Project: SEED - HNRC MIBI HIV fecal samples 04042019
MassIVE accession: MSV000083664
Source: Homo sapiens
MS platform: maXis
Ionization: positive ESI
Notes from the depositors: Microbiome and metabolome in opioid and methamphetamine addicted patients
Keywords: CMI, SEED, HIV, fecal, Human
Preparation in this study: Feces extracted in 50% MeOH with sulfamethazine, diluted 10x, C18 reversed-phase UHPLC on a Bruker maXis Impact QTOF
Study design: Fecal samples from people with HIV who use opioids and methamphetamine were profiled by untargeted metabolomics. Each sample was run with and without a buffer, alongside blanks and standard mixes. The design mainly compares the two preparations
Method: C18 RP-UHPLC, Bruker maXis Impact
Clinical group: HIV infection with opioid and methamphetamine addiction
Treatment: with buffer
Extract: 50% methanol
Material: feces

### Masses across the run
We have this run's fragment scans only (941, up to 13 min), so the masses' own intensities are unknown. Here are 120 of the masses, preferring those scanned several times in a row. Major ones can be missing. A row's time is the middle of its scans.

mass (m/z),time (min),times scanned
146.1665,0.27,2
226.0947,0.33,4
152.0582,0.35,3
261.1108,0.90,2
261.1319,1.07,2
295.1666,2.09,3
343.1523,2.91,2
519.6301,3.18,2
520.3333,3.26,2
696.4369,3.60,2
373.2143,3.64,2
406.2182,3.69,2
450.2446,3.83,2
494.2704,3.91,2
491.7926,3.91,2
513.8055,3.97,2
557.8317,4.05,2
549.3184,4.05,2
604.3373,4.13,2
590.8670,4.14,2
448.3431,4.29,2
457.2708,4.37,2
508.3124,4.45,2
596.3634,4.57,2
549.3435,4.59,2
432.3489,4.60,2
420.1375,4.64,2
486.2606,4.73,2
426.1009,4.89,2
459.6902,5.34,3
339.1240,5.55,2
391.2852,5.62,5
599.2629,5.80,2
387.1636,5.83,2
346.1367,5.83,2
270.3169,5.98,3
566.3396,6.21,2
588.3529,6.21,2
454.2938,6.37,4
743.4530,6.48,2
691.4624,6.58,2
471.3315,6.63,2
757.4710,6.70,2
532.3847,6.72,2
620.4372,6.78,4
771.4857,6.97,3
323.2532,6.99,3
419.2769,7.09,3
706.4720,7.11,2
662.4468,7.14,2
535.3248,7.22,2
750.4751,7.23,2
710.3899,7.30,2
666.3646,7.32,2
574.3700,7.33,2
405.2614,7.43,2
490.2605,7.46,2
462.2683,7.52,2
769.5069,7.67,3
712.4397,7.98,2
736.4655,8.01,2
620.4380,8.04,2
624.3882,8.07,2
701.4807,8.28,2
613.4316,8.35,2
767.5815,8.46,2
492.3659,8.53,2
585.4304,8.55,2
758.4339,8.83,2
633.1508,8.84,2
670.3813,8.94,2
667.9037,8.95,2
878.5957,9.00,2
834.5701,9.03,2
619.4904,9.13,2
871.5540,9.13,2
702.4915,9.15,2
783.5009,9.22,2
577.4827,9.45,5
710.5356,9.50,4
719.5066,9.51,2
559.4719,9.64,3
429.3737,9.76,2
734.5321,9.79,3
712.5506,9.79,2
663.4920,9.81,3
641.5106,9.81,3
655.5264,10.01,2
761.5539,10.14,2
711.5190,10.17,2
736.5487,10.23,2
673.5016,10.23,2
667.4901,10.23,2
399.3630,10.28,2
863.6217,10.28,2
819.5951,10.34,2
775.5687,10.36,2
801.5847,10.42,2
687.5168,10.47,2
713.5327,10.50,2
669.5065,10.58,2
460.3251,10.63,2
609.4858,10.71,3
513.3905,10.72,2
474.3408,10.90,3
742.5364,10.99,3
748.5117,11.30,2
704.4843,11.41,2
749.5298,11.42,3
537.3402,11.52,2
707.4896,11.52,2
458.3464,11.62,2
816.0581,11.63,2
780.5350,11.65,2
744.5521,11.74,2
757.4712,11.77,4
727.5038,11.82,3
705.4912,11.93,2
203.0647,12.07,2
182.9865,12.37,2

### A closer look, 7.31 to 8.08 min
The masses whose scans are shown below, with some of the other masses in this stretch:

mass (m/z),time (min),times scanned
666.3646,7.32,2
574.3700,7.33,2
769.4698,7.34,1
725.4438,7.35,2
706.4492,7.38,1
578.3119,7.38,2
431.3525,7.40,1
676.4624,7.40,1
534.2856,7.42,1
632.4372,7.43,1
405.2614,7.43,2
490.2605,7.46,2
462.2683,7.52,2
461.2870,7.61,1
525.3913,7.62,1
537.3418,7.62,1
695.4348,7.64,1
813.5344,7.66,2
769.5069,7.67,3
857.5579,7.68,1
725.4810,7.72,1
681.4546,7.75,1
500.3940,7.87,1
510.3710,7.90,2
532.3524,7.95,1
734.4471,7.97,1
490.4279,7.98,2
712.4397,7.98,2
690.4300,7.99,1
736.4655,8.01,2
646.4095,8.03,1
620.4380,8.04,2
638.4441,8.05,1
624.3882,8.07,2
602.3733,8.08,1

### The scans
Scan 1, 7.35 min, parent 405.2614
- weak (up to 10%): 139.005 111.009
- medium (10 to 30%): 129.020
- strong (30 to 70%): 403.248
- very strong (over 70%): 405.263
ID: C22H38NaO5+; most likely C22H38O5 as [M+Na]+. No structure assigned.

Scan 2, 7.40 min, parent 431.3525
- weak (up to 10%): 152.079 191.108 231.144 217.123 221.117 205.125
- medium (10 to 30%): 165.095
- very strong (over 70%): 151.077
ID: C28H47O3+; most likely C28H46O3 as [M+H]+. No structure assigned. Confidence 0.83. Class: Prenol lipids.
Annotated peaks: 217.123: C14H17O2+ | 205.125: C13H17O2+ | 191.108: C12H15O2+ | 151.077: C9H11O2+
Chance of each structure for C28H46O3 [M+H]+: Cc1c(O)cc2c(c1C)OC(C)(C(=O)CCC(C)CCCC(C)CCCC(C)C)CC2 (in silico) 0.08 | Cc1c(O)cc2c(c1C)OC(C)(CCCC(C)CCCC(C)CCCC(C)C)CC2=O 0.04 | something else 0.88

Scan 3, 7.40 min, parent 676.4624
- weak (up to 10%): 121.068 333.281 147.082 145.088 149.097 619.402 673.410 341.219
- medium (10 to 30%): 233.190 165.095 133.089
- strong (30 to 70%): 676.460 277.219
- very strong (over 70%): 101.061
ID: C35H66NO11+; most likely C35H62O11 as [M+NH4]+. No structure assigned. This scan alone may not settle the call. Confidence 0.89.
Annotated peaks: 676.460: C35H66NO11+ precursor | 341.219: C15H33O8+ | 333.281: C22H37O2+ | 277.219: C18H29O2+ | 149.097: C10H13O+ | 147.082: C10H11O+ | 145.088: C7H13O3+ | 101.061: C5H9O2+

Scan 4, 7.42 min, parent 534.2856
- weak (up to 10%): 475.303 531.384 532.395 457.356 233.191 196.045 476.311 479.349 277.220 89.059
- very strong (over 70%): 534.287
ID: Best ion formula, uncertain: C27H45NNaO6S+. This scan alone may not settle the call.

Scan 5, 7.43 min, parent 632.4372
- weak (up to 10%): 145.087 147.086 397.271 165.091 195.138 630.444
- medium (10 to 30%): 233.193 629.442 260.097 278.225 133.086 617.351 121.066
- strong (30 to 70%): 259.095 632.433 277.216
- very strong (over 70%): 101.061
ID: C33H62NO10+; most likely C33H58O10 as [M+NH4]+. No structure assigned. Confidence 0.92.
Annotated peaks: 278.225: C18H30O2+• | 233.193: C16H25O+ | 165.091: C10H13O2+ | 145.087: C7H13O3+ | 133.086: C6H13O3+ | 121.066: C8H9O+ | 101.061: C5H9O2+
Chance of each structure for C33H58O10 [M+NH4]+: CCC(=O)OCCOCCOCCOCCOCCOCCOCCOCCOc1ccc(C(C)(C)CC(C)(C)C)cc1 (in silico) 0.08 | CCCCCCCCc1ccc(OCCOCCOCCOCCOCCOCCOCCOCCC(=O)OCC)cc1 0.03 | something else 0.89

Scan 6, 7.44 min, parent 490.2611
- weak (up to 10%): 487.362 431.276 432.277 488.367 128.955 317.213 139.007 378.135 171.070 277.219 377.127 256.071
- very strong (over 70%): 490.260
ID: Best ion formula, uncertain: C25H41NNaO5S+. This ion alone may not settle the call.

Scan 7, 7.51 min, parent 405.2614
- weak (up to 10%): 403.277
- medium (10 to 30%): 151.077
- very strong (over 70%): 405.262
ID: Best ion formula, uncertain: C22H38NaO5+. This scan alone may not settle the call. Confidence 0.74.
Annotated peaks: 405.262: C22H38NaO5+ precursor | 151.077: C9H11O2+
Chance of each structure for C22H38O5 [M+Na]+: misoprostol, CCCCC(C)(O)CC=CC1C(O)CC(=O)C1CCCCCCC(=O)OC 0.17 | 4-(12-hydroxyoctadec-9-enoxy)-4-oxobut-2-enoic acid, CCCCCCC(O)CC=CCCCCCCCCOC(=O)C=CC(=O)O 0.03 | something else 0.80

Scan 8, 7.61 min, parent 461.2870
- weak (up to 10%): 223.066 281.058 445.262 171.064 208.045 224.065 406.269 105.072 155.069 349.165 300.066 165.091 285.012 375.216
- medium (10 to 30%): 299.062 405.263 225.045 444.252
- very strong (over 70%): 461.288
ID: Likely siloxane background ion. This scan alone may not settle the call. Confidence 0.93.

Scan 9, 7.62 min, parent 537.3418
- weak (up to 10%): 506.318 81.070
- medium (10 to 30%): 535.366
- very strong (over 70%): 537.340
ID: Best ion formula, uncertain: C28H50NaO8+. This ion alone may not settle the call.

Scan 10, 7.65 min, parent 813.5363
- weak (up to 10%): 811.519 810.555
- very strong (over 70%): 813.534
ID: Best ion formula, uncertain: C42H78NaO13+. This ion alone may not settle the call.

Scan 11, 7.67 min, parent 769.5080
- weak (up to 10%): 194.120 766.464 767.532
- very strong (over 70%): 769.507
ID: Best ion formula, uncertain: C40H74NaO12+. This ion alone may not settle the call.

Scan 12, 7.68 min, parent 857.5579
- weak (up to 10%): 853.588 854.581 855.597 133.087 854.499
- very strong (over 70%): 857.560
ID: Best ion formula, uncertain: C44H82NaO14+. This ion alone may not settle the call.

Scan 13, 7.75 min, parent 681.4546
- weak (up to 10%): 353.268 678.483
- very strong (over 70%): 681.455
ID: C36H66NaO10+; most likely C36H66O10 as [M+Na]+. No structure assigned. This ion alone may not settle the call. Confidence 0.80.
Annotated peaks: 681.455: C36H66NaO10+ precursor | 353.268: C19H38NaO4+

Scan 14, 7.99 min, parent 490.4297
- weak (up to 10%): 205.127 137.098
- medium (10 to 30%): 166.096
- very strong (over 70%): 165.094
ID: Best ion formula, uncertain: C31H56NO3+. This scan alone may not settle the call. Some main peaks are unassigned, so the spectrum may be mixed.

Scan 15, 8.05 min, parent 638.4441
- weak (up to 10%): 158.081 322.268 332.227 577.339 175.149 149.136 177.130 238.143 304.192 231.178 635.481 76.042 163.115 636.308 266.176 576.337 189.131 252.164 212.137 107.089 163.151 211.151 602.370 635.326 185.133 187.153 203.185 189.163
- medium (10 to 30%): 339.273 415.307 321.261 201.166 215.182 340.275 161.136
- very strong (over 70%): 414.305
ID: C39H60NO6+; most likely C39H59NO6 as [M+H]+. No structure assigned. Confidence 0.74.
Annotated peaks: 414.305: C26H40NO3+ | 339.273: C24H35O+ | 321.261: C24H33+ | 304.192: C18H26NO3+ | 215.182: C16H23+ | 201.166: C15H21+ | 177.130: C12H17O+ | 175.149: C13H19+
Chance of each structure for C39H59NO6 [M+H]+: CC(C)Cc1ccc(C(C)C(=O)OC2CCC3(C)C(C2)CC(O)C2C3CCC3(C)C(C(C)CCC(=O)NCC(=O)O)CCC23)cc1 (in silico) 0.14 | CC(C)Cc1ccc(C(C)C(=O)OC2CC3CC(O)CCC3(C)C3CCC4(C)C(C(C)CCC(=O)NCC(=O)O)CCC4C23)cc1 (in silico) 0.04 | something else 0.82

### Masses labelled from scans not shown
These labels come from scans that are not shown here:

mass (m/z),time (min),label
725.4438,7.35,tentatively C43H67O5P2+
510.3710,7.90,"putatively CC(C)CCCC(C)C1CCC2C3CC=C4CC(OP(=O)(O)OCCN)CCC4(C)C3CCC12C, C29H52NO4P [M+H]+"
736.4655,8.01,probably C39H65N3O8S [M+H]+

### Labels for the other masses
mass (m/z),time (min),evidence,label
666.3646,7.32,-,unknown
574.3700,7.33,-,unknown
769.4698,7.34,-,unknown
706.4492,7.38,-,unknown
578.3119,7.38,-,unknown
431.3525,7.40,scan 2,probably C28H46O3 [M+H]+
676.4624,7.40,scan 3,probably C35H62O11 [M+NH4]+
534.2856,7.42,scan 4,tentatively C27H45NNaO6S+
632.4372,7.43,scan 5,probably C33H58O10 [M+NH4]+
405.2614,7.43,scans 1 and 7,probably C22H38O5 [M+Na]+
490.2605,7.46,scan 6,tentatively C25H41NNaO5S+
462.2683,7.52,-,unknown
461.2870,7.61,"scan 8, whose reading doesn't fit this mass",unknown
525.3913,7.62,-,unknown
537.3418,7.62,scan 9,tentatively C28H50NaO8+
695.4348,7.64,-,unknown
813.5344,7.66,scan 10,"tentatively C42H78NaO13+, in a PEG-type series, so probably a contaminant"
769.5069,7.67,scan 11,"tentatively C40H74NaO12+, in a PEG-type series, so probably a contaminant"
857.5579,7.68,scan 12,"tentatively C44H82NaO14+, in a PEG-type series, so probably a contaminant"
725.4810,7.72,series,"likely an ethoxylated polymer, one of a series 44.026 Da apart in neutral mass"
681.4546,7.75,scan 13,"probably C36H66O10 [M+Na]+, in a PEG-type series, so probably a contaminant"
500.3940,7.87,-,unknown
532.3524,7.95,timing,probably [M+Na]+ of the molecule that gives 510.3710 (C29H52NO4P)
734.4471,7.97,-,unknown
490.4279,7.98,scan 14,tentatively C31H56NO3+ (the spectrum may be mixed)
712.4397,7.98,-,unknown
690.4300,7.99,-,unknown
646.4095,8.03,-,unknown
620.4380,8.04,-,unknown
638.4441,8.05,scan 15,probably C39H59NO6 [M+H]+
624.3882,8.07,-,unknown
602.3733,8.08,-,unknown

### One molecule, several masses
- At 7.90 min, 2 masses probably come from one molecule, putatively CC(C)CCCC(C)C1CCC2C3CC=C4CC(OP(=O)(O)OCCN)CCC4(C)C3CCC12C (C29H52NO4P): 510.3710 [M+H]+ and 532.3524 [M+Na]+.